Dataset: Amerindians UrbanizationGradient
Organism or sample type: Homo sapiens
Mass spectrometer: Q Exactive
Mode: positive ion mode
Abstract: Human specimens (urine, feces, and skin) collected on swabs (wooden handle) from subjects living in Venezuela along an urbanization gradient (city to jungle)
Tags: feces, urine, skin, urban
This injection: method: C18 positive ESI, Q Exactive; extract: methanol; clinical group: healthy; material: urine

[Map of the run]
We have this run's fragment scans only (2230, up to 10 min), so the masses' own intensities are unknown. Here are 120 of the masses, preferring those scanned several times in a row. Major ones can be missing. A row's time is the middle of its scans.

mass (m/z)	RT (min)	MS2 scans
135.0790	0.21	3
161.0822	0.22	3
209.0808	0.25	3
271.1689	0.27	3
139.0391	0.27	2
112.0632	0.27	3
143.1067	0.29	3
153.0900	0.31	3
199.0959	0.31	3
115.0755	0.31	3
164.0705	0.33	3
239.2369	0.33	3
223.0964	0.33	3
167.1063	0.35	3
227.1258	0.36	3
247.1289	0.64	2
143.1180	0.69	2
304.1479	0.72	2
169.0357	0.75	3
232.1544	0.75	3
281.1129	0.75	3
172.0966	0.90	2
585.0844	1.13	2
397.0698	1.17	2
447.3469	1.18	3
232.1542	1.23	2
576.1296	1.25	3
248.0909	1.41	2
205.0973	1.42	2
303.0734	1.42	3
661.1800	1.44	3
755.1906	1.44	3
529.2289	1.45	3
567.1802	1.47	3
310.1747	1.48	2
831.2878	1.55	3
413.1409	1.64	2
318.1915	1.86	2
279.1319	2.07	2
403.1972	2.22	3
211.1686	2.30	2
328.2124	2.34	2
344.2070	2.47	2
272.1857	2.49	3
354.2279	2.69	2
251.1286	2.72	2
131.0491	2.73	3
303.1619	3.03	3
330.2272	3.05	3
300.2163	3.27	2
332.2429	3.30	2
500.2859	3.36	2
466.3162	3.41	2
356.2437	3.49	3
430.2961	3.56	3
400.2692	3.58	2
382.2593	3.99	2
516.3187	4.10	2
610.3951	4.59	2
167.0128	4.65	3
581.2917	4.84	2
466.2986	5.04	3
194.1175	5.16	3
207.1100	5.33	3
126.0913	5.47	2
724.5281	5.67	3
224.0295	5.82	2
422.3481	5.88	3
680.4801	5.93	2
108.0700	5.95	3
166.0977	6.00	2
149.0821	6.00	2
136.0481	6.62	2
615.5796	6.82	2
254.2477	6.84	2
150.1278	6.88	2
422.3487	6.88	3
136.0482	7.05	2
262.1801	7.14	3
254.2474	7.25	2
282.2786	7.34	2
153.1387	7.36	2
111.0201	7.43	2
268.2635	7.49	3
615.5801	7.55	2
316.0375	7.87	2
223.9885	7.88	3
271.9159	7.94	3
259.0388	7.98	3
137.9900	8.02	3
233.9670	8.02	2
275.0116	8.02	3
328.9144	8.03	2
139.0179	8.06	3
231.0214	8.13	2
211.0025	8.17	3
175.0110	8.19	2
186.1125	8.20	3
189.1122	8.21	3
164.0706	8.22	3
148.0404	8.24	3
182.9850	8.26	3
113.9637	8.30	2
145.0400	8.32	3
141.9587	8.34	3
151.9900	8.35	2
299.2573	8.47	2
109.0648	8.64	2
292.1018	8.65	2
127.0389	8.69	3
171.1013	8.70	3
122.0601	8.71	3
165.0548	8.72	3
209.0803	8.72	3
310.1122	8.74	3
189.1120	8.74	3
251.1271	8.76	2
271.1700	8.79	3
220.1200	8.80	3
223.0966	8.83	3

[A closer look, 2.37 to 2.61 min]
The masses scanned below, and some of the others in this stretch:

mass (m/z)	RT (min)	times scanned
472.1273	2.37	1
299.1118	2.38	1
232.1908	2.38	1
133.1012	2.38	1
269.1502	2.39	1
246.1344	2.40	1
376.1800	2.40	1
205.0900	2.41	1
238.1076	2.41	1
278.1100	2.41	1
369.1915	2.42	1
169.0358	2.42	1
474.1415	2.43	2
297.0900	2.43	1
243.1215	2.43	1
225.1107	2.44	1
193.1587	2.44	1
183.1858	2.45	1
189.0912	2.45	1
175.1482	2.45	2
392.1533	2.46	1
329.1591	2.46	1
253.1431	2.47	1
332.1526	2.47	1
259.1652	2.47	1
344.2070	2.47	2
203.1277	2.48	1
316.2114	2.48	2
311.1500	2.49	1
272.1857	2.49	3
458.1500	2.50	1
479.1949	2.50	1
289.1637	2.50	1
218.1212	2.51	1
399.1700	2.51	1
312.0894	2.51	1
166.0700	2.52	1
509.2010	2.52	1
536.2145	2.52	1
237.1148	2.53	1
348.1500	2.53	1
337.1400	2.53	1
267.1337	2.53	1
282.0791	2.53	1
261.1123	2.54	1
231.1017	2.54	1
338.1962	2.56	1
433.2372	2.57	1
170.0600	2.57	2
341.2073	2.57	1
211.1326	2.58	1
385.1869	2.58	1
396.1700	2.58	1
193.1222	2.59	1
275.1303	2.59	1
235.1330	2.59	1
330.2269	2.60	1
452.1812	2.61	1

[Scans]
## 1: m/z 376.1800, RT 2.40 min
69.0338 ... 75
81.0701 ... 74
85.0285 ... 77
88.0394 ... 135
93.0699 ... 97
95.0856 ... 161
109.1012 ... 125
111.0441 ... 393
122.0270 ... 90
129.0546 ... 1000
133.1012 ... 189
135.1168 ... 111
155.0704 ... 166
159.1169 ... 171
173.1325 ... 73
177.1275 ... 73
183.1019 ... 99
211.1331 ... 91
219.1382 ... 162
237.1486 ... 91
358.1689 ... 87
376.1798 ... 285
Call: Ion formula probably C17H30NO6S+. (p = 0.78).
Peaks:
  m/z 69.0338 C4H5O+
  m/z 81.0701 C6H9+
  m/z 85.0285 C4H5O2+
  m/z 88.0394 C3H6NO2+
  m/z 93.0699 C7H9+
  m/z 95.0856 C7H11+
  m/z 109.1012 C8H13+
  m/z 111.0441 C6H7O2+
  m/z 122.0270 C3H8NO2S+
  m/z 129.0546 C6H9O3+
  m/z 133.1012 C10H13+
  m/z 135.1168 C10H15+
  m/z 155.0704 C8H11O3+
  m/z 159.1169 C12H15+
  m/z 173.1325 C13H17+
  m/z 177.1275 C12H17O+
  m/z 183.1019 C10H15O3+
  m/z 211.1331 C12H19O3+
  m/z 219.1382 C14H19O2+
  m/z 237.1486 C14H21O3+
  m/z 358.1689 C17H28NO5S+ (loss of H2O)
  m/z 376.1798 precursor

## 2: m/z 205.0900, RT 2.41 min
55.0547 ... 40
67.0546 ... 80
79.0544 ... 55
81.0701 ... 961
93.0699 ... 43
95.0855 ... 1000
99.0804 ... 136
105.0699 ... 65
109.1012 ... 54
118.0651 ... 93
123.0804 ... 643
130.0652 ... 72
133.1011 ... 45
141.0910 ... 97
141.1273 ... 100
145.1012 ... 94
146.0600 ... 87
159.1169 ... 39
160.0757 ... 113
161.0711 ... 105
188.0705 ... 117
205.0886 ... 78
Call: Ion formula probably C9H17O3S+. (p = 0.78).
Possible structures for C9H16O3S [M+H]+ (probability):
  C[S+]([O-])CCCCC1CCC(=O)O1 (in silico) (0.10)
  none of these (0.90)
Peaks:
  m/z 55.0547 C4H7+
  m/z 67.0546 C5H7+
  m/z 79.0544 C6H7+
  m/z 81.0701 C6H9+
  m/z 93.0699 C7H9+
  m/z 95.0855 C7H11+
  m/z 99.0804 C6H11O+
  m/z 105.0699 C8H9+
  m/z 109.1012 C8H13+ (loss of CH4O3S)
  m/z 123.0804 C8H11O+
  m/z 141.0910 C8H13O2+ (loss of CH4OS)
  m/z 141.1273 C9H17O+ (loss of O2S)
  m/z 205.0886 precursor

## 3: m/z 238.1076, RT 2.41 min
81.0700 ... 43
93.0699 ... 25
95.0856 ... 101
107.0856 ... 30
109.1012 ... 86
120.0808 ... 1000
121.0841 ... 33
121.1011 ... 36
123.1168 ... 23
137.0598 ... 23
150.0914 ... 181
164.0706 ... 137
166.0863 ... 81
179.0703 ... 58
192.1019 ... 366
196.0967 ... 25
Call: Likely formula C12H15NO4 ([M+H]+, ion C12H16NO4+). (p = 0.97). Likely class: Carboxylic acids and derivatives.
Possible structures for C12H15NO4 [M+H]+ (probability):
  N-lactoyl-phenylalanine, CC(O)C(=O)NC(Cc1ccccc1)C(=O)O (0.21)
  none of these (0.79)
Peaks:
  m/z 81.0700 C6H9+
  m/z 95.0856 C7H11+
  m/z 109.1012 C8H13+
  m/z 120.0808 C8H10N+
  m/z 150.0914 C9H12NO+ (loss of C3H4O3)
  m/z 164.0706 C9H10NO2+ (loss of C3H6O2)
  m/z 166.0863 C9H12NO2+ (loss of C3H4O2)
  m/z 179.0703 C10H11O3+ (loss of C2H5NO)
  m/z 192.1019 C11H14NO2+ (loss of CH2O2)

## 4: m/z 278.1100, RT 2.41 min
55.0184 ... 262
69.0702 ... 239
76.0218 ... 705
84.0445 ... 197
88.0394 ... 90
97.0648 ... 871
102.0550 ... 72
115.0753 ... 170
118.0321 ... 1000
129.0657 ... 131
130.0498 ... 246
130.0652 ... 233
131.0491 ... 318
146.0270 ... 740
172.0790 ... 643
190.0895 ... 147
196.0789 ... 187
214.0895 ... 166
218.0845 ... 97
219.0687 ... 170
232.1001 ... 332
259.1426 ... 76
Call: By mass alone: 130.0498 C5H8NO3+, 129.0657 C5H9N2O2+, 102.0550 C4H8NO2+, 97.0648 C6H9O+, 88.0394 C3H6NO2+, 84.0445 C4H6NO+, 69.0702 C5H9+, 55.0184 C3H3O+.

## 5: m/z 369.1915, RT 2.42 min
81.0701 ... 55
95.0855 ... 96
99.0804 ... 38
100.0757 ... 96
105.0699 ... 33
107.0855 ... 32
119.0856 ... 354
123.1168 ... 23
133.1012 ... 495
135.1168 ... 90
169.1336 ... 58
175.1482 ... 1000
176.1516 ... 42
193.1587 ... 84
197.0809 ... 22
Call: Ion formula probably C19H29O7+. (p = 0.76).
Peaks:
  m/z 81.0701 C6H9+
  m/z 95.0855 C7H11+
  m/z 119.0856 C9H11+
  m/z 133.1012 C10H13+
  m/z 135.1168 C10H15+
  m/z 175.1482 C13H19+
  m/z 193.1587 C13H21O+

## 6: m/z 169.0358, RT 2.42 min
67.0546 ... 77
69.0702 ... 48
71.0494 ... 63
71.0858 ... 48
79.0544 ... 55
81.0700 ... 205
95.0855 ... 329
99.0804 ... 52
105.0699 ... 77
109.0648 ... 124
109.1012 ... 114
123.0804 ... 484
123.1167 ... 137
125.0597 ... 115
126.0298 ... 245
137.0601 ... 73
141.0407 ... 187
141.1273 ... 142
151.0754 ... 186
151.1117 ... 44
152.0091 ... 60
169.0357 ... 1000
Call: Composition C5H5N4O3+; not identified further. Much of the strong signal is not assigned to this ion.

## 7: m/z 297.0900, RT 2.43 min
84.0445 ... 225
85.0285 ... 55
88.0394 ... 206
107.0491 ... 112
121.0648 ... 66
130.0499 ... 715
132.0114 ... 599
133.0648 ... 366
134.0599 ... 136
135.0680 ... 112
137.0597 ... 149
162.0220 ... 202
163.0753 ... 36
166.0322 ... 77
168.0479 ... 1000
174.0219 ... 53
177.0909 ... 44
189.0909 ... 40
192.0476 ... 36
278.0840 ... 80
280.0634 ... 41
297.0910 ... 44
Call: Mass differences fit C5H7NO3 to 168.0479. Tentative formulas, best first: C13H17N2O4S+ 0.77. Top candidate: [M+H]+ of C13H16N2O4S. Assuming C13H17N2O4S+: fragment formulas: 280.0634 C13H14NO4S+, 189.0909 C12H13O2+, 177.0909 C11H13O2+, 174.0219 C6H8NO3S+, 168.0479 C8H10NOS+, 166.0322 C8H8NOS+, 162.0220 C5H8NO3S+, 137.0597 C8H9O2+, 134.0599 C8H8NO+, 133.0648 C9H9O+, 132.0114 C4H6NO2S+, 130.0499 C5H8NO3+, 121.0648 C8H9O+, 107.0491 C7H7O+, 88.0394 C3H6NO2+, 85.0285 C4H5O2+, 84.0445 C4H6NO+.

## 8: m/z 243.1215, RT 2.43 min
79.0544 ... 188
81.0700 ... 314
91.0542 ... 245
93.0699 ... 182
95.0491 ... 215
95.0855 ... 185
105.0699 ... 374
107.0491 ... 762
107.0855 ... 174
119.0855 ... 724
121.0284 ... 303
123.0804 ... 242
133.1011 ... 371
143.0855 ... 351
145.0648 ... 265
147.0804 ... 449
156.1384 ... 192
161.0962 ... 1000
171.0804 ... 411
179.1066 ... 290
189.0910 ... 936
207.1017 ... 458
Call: Mass differences fit 2 H2O to 207.1017, 3 H2O to 189.0910, CH2O2 + H2O to 179.1066, C6H10O5 to 81.0700. By mass alone: 143.0855 C11H11+, 133.1011 C10H13+, 119.0855 C9H11+, 107.0855 C8H11+, 105.0699 C8H9+, 95.0855 C7H11+, 93.0699 C7H9+, 91.0542 C7H7+, 81.0700 C6H9+, 79.0544 C6H7+.

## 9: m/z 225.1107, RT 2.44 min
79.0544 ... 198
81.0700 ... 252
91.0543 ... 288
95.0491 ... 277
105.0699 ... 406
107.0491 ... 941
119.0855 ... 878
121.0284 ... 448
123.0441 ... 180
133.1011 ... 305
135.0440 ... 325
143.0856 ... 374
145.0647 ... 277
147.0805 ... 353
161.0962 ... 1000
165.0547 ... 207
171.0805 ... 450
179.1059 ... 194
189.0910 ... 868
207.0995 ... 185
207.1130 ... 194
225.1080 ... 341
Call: Likely formula C12H16O4 ([M+H]+, ion C12H17O4+). This scan alone may not settle the call. (p = 0.73).
Peaks:
  m/z 79.0544 C6H7+
  m/z 81.0700 C6H9+
  m/z 91.0543 C7H7+
  m/z 95.0491 C6H7O+
  m/z 105.0699 C8H9+
  m/z 107.0491 C7H7O+
  m/z 119.0855 C9H11+
  m/z 121.0284 C7H5O2+
  m/z 123.0441 C7H7O2+
  m/z 133.1011 C10H13+ (loss of C2H4O4)
  m/z 135.0440 C8H7O2+ (loss of C4H10O2)
  m/z 143.0856 C11H11+
  m/z 145.0647 C10H9O+
  m/z 147.0805 C10H11O+ (loss of C2H6O3)
  m/z 161.0962 C11H13O+ (loss of CH2O2 + H2O)
  m/z 165.0547 C9H9O3+ (loss of C3H8O)
  m/z 171.0805 C12H11O+ (loss of 3 H2O)
  m/z 179.1059 C11H15O2+ (loss of CH2O2)
  m/z 189.0910 C12H13O2+ (loss of 2 H2O)

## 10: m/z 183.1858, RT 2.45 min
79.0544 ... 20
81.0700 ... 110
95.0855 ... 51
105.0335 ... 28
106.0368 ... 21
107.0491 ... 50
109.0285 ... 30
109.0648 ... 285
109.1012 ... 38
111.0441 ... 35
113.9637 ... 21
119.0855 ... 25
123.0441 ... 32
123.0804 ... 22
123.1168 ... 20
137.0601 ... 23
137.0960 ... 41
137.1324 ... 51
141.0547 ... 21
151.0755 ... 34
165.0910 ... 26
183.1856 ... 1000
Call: Ion formula probably C11H23N2+.

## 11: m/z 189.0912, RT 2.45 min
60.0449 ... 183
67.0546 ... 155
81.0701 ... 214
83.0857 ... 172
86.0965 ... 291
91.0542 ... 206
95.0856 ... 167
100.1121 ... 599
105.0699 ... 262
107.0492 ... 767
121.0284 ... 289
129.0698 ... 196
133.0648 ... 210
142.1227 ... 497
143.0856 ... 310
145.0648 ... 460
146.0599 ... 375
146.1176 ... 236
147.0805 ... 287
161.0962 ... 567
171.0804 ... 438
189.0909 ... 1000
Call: Mass differences fit H2O to 171.0804, CO to 161.0962, CH2O2 to 143.0856, C5H8 to 121.0284. By mass alone: 143.0856 C11H11+, 129.0698 C10H9+, 107.0492 C7H7O+, 105.0699 C8H9+, 100.1121 C6H14N+, 95.0856 C7H11+, 91.0542 C7H7+, 86.0965 C5H12N+, 83.0857 C6H11+, 81.0701 C6H9+, 67.0546 C5H7+.

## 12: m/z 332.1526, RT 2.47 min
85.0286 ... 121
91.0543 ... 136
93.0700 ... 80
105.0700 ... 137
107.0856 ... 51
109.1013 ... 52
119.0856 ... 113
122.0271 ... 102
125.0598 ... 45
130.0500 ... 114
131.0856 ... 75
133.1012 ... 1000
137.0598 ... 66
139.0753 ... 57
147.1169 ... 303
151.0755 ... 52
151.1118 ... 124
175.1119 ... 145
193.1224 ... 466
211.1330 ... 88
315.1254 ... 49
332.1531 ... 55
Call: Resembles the [M+H]+ spectrum of Methyl jasmonate (CCC=CCC1C(=O)CCC1CC(=O)OC, m/z 225.1485); the precursor differs by +C2H5NO2S. 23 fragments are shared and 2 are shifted. Ion C15H26NO5S+, neutral C15H25NO5S. The formula is firmer than the structure.
Peaks:
  m/z 91.0543 C7H7+
  m/z 93.0700 C7H9+
  m/z 105.0700 C8H9+
  m/z 107.0856 C8H11+
  m/z 109.1013 C8H13+
  m/z 119.0856 C9H11+
  m/z 131.0856 C10H11+
  m/z 133.1012 C10H13+
  m/z 137.0598 C8H9O2+
  m/z 147.1169 C11H15+
  m/z 151.0755 C9H11O2+
  m/z 151.1118 C10H15O+
  m/z 175.1119 C12H15O+
  m/z 193.1224 C12H17O2+
  m/z 332.1531 precursor

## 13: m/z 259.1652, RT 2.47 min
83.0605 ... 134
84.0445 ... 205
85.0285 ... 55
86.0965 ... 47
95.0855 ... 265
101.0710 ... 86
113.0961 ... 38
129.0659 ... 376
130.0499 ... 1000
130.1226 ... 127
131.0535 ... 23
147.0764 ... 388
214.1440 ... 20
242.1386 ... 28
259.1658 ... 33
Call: Tentatively 4-methylhexanoylglutamine, CCC(C)CCC(=O)NC(CCC(N)=O)C(=O)O or a related isomer (C12H22N2O4, [M+H]+). (p = 0.53). Likely class: Carboxylic acids and derivatives.
Peaks:
  m/z 83.0605 C4H7N2+
  m/z 84.0445 C4H6NO+
  m/z 85.0285 C4H5O2+
  m/z 86.0965 C5H12N+
  m/z 95.0855 C7H11+
  m/z 101.0710 C4H9N2O+
  m/z 129.0659 C5H9N2O2+
  m/z 130.0499 C5H8NO3+
  m/z 130.1226 C7H16NO+
  m/z 147.0764 C5H11N2O3+
  m/z 259.1658 precursor

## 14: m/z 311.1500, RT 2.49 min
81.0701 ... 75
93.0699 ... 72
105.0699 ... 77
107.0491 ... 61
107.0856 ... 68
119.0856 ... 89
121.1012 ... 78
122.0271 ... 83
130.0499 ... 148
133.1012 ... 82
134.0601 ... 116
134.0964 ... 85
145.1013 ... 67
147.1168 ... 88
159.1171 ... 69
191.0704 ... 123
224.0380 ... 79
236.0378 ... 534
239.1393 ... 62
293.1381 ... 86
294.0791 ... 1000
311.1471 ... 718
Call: Ion formula probably C16H23O6+. This scan alone may not settle the call. Much of the strong signal is not assigned to this ion.

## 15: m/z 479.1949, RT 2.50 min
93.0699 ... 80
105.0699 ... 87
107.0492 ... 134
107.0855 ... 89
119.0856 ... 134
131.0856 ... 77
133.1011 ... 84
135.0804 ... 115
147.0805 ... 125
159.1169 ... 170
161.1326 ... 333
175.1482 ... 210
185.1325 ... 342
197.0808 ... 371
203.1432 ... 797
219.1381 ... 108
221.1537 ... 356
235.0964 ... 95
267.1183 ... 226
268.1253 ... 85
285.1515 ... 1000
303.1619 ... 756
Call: Ion formula probably C20H32NO12+. The selected precursor is its M+1 isotope peak. (p = 0.71)

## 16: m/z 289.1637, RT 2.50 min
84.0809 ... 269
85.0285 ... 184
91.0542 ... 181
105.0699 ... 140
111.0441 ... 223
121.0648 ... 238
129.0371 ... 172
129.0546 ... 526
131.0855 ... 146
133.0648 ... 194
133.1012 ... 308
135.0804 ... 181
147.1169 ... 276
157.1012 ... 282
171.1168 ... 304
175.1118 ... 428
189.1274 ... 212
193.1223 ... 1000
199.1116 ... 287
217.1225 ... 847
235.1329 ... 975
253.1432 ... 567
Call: Mass differences fit 2 H2O to 253.1432, 3 H2O to 235.1329. By mass alone: 171.1168 C13H15+, 157.1012 C12H13+, 147.1169 C11H15+, 133.1012 C10H13+, 131.0855 C10H11+, 105.0699 C8H9+, 91.0542 C7H7+, 85.0285 C4H5O2+, 84.0809 C5H10N+.

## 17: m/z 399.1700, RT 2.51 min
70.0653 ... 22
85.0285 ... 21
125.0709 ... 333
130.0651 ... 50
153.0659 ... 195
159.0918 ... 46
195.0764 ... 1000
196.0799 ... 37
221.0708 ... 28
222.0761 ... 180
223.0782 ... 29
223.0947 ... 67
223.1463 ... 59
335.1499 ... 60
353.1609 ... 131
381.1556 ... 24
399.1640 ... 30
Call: Formula C22H23FN2O4 ([M+H]+), rings plus double bonds: 12. No structure assigned.
Peaks:
  m/z 125.0709 C6H9N2O+
  m/z 130.0651 C9H8N+
  m/z 153.0659 C7H9N2O2+
  m/z 159.0918 C10H11N2+
  m/z 195.0764 C9H11N2O3+
  m/z 222.0761 C11H12NO4+
  m/z 353.1609 C21H23NO4+•

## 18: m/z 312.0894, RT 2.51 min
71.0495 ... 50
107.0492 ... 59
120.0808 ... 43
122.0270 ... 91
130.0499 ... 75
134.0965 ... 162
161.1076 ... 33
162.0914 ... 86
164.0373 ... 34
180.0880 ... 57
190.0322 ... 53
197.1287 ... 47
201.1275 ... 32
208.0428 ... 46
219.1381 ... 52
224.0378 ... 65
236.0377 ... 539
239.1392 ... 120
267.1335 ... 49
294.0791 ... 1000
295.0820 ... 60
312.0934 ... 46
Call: Ion formula probably C14H18NO5S+. (p = 0.53).
Peaks:
  m/z 71.0495 C4H7O+
  m/z 107.0492 C7H7O+
  m/z 120.0808 C8H10N+
  m/z 122.0270 C3H8NO2S+
  m/z 130.0499 C5H8NO3+
  m/z 134.0965 C9H12N+
  m/z 162.0914 C10H12NO+
  m/z 190.0322 C10H8NOS+
  m/z 208.0428 C10H10NO2S+
  m/z 224.0378 C10H10NO3S+ (loss of C4H8O2)
  m/z 236.0377 C11H10NO3S+ (loss of C3H8O2)
  m/z 294.0791 C14H16NO4S+ (loss of H2O)
  m/z 312.0934 precursor

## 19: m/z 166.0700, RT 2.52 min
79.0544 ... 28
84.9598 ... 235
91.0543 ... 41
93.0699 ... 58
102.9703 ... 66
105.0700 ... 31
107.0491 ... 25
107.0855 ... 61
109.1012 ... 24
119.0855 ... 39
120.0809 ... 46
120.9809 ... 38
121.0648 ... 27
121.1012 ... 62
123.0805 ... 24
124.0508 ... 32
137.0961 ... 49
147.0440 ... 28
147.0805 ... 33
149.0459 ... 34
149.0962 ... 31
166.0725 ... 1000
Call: By mass alone: 120.0809 C8H10N+, 119.0855 C9H11+, 107.0855 C8H11+, 105.0700 C8H9+, 93.0699 C7H9+, 91.0543 C7H7+, 79.0544 C6H7+.

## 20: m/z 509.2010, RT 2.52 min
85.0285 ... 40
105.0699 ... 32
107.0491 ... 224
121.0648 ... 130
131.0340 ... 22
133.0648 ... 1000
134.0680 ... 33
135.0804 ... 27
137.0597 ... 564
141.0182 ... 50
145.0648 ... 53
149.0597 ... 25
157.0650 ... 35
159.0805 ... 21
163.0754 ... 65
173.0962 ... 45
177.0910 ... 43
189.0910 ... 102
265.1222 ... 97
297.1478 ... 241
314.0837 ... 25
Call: Likely formula C25H32O11 ([M+H]+, ion C25H33O11+). (p = 0.96).
Peaks:
  m/z 107.0491 C7H7O+
  m/z 121.0648 C8H9O+
  m/z 133.0648 C9H9O+
  m/z 137.0597 C8H9O2+
  m/z 141.0182 C6H5O4+
  m/z 145.0648 C10H9O+
  m/z 163.0754 C10H11O2+
  m/z 173.0962 C12H13O+
  m/z 177.0910 C11H13O2+
  m/z 189.0910 C12H13O2+
  m/z 265.1222 C18H17O2+
  m/z 297.1478 C19H21O3+

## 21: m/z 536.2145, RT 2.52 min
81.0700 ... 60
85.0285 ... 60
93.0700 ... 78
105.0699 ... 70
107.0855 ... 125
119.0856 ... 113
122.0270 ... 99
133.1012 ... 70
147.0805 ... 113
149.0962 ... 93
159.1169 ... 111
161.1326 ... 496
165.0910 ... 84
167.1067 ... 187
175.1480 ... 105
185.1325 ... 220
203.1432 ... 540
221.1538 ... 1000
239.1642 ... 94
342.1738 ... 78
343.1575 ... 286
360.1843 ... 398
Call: Mass differences fit C6H8O6 to 360.1843. By mass alone: 161.1326 C12H17+, 159.1169 C12H15+, 149.0962 C10H13O+, 133.1012 C10H13+, 119.0856 C9H11+, 107.0855 C8H11+, 105.0699 C8H9+, 93.0700 C7H9+, 85.0285 C4H5O2+, 81.0700 C6H9+. Tentative formulas, best first: C23H38NO11S+ 0.12.

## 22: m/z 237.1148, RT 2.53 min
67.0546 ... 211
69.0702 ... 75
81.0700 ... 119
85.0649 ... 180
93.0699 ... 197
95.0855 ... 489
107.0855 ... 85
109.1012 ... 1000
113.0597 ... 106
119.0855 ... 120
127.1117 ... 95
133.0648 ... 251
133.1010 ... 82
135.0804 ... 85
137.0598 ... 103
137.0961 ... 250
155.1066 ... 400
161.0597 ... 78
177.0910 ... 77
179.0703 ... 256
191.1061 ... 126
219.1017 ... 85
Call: Likely formula C10H20O4S ([M+H]+, ion C10H21O4S+). This scan alone may not settle the call. (p = 0.86).
Possible structures for C10H20O4S [M+H]+ (probability):
  C[S+]([O-])CCCCCCC(O)CC(=O)O (in silico) (0.06)
  C[S+]([O-])CCCCCC(O)CCC(=O)O (in silico) (0.04)
  none of these (0.90)
Peaks:
  m/z 67.0546 C5H7+
  m/z 69.0702 C5H9+
  m/z 81.0700 C6H9+
  m/z 85.0649 C5H9O+
  m/z 93.0699 C7H9+
  m/z 95.0855 C7H11+
  m/z 107.0855 C8H11+
  m/z 109.1012 C8H13+
  m/z 113.0597 C6H9O2+
  m/z 119.0855 C9H11+
  m/z 127.1117 C8H15O+
  m/z 133.0648 C9H9O+
  m/z 133.1010 C10H13+
  m/z 135.0804 C9H11O+
  m/z 137.0598 C8H9O2+
  m/z 137.0961 C9H13O+
  m/z 155.1066 C9H15O2+

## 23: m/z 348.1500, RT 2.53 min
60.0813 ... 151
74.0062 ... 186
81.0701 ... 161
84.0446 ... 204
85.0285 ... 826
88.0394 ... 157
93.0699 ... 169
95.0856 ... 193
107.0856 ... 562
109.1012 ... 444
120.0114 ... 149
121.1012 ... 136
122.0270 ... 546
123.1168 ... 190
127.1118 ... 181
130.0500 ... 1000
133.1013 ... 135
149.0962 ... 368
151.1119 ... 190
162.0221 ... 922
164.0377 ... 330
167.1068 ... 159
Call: By mass alone: 133.1013 C10H13+, 130.0500 C5H8NO3+, 127.1118 C8H15O+, 123.1168 C9H15+, 121.1012 C9H13+, 109.1012 C8H13+, 107.0856 C8H11+, 95.0856 C7H11+, 93.0699 C7H9+, 88.0394 C3H6NO2+, 85.0285 C4H5O2+, 84.0446 C4H6NO+, 81.0701 C6H9+, 60.0813 C3H10N+.

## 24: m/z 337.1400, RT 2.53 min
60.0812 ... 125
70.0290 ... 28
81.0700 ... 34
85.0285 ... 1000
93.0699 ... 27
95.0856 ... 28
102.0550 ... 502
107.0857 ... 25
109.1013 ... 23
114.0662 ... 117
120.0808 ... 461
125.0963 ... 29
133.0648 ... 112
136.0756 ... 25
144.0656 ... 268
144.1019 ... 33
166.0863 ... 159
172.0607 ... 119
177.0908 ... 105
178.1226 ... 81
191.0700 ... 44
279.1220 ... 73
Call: Ion formula probably C16H21N2O6+. This ion alone may not settle the call. (p = 0.63).
Peaks:
  m/z 60.0812 C3H10N+
  m/z 85.0285 C4H5O2+
  m/z 102.0550 C4H8NO2+
  m/z 120.0808 C8H10N+
  m/z 133.0648 C9H9O+
  m/z 144.0656 C6H10NO3+
  m/z 166.0863 C9H12NO2+
  m/z 172.0607 C7H10NO4+
  m/z 177.0908 C11H13O2+
  m/z 178.1226 C11H16NO+
  m/z 191.0700 C11H11O3+
  m/z 279.1220 C15H19O5+ (loss of CH2N2O)

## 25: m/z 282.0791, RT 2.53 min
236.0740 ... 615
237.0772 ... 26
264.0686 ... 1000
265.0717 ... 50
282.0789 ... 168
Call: Ion formula probably C13H16NO4S+. (p = 0.73).
Peaks:
  m/z 236.0740 C12H14NO2S+ (loss of CH2O2)
  m/z 264.0686 C13H14NO3S+ (loss of H2O)
  m/z 282.0789 precursor

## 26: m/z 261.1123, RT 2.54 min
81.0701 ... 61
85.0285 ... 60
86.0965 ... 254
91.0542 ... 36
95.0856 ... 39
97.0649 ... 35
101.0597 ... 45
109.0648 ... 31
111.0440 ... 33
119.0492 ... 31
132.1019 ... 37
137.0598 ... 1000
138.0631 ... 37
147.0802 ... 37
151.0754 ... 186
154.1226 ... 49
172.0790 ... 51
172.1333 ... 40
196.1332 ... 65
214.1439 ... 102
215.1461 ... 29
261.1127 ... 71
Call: By mass alone: 86.0965 C5H12N+, 85.0285 C4H5O2+, 81.0701 C6H9+.

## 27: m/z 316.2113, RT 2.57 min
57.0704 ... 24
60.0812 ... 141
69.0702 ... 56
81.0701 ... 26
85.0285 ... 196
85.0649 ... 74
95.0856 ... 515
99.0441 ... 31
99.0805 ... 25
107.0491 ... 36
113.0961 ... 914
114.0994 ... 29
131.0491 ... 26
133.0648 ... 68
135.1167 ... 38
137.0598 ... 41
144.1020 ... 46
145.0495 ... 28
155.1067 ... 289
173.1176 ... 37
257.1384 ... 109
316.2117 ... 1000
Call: Likely formula C16H29NO5 ([M+H]+, ion C16H30NO5+). (p = 0.88).
Peaks:
  m/z 60.0812 C3H10N+
  m/z 69.0702 C5H9+
  m/z 85.0285 C4H5O2+
  m/z 85.0649 C5H9O+
  m/z 95.0856 C7H11+
  m/z 113.0961 C7H13O+
  m/z 133.0648 C9H9O+
  m/z 135.1167 C10H15+
  m/z 137.0598 C8H9O2+
  m/z 144.1020 C7H14NO2+
  m/z 155.1067 C9H15O2+
  m/z 173.1176 C9H17O3+
  m/z 257.1384 C13H21O5+ (loss of C3H9N)
  m/z 316.2117 precursor

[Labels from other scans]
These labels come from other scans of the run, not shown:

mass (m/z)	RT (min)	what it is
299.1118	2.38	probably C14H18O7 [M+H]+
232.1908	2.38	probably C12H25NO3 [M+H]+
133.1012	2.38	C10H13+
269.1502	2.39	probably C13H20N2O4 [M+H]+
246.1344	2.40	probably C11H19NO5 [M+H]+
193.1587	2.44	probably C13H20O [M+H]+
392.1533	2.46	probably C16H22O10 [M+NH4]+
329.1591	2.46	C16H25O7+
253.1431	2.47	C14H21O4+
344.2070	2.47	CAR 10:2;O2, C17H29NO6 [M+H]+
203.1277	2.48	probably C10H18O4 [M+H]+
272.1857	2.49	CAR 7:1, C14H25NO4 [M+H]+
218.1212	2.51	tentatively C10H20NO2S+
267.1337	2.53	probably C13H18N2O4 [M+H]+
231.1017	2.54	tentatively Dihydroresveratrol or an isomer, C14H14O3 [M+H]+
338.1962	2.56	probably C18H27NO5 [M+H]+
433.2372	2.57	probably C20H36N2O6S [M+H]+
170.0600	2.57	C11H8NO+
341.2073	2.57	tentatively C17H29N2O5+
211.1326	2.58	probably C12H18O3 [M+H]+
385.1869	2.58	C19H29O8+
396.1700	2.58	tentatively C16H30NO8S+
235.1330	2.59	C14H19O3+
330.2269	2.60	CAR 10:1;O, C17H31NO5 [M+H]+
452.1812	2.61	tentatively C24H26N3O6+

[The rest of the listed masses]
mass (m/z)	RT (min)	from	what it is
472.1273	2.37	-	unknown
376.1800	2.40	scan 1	tentatively C17H30NO6S+
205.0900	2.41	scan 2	tentatively C9H17O3S+
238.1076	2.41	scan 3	probably C12H15NO4 [M+H]+
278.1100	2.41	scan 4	unknown
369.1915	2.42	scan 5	tentatively C19H29O7+
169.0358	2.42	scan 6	probably C5H5N4O3+ (the spectrum may be mixed)
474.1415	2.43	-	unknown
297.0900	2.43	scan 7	unknown
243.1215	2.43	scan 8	unknown
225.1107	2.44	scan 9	probably C12H16O4 [M+H]+
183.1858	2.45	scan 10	tentatively C11H23N2+
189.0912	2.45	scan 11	unknown
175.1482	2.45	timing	probably [M+H-H2O]+ of the molecule that gives 193.1587 (C13H20O)
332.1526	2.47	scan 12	probably C15H25NO5S [M+H]+
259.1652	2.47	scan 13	tentatively 4-methylhexanoylglutamine or an isomer, C12H22N2O4 [M+H]+
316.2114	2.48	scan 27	probably C16H29NO5 [M+H]+
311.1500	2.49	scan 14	tentatively C16H23O6+ (the spectrum may be mixed)
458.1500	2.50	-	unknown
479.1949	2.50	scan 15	perhaps an isotope peak of C20H32NO12+
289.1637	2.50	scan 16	unknown
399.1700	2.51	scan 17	probably C22H23FN2O4 [M+H]+
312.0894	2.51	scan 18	tentatively C14H18NO5S+
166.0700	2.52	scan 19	unknown
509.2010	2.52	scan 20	probably C25H32O11 [M+H]+
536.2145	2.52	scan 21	unknown
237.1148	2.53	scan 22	probably C10H20O4S [M+H]+
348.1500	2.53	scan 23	unknown
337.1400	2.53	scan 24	tentatively C16H21N2O6+
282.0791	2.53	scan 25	tentatively C13H16NO4S+
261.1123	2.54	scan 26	unknown
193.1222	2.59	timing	probably [M+H-H2O]+ of the molecule that gives 211.1326 (C12H18O3)
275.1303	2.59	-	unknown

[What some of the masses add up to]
- At 2.44 min, 2 masses probably come from one molecule, C13H20O: 193.1587 [M+H]+ and 175.1482 [M+H-H2O]+.
- At 2.58 min, 2 masses probably come from one molecule, C12H18O3: 211.1326 [M+H]+ and 193.1222 [M+H-H2O]+.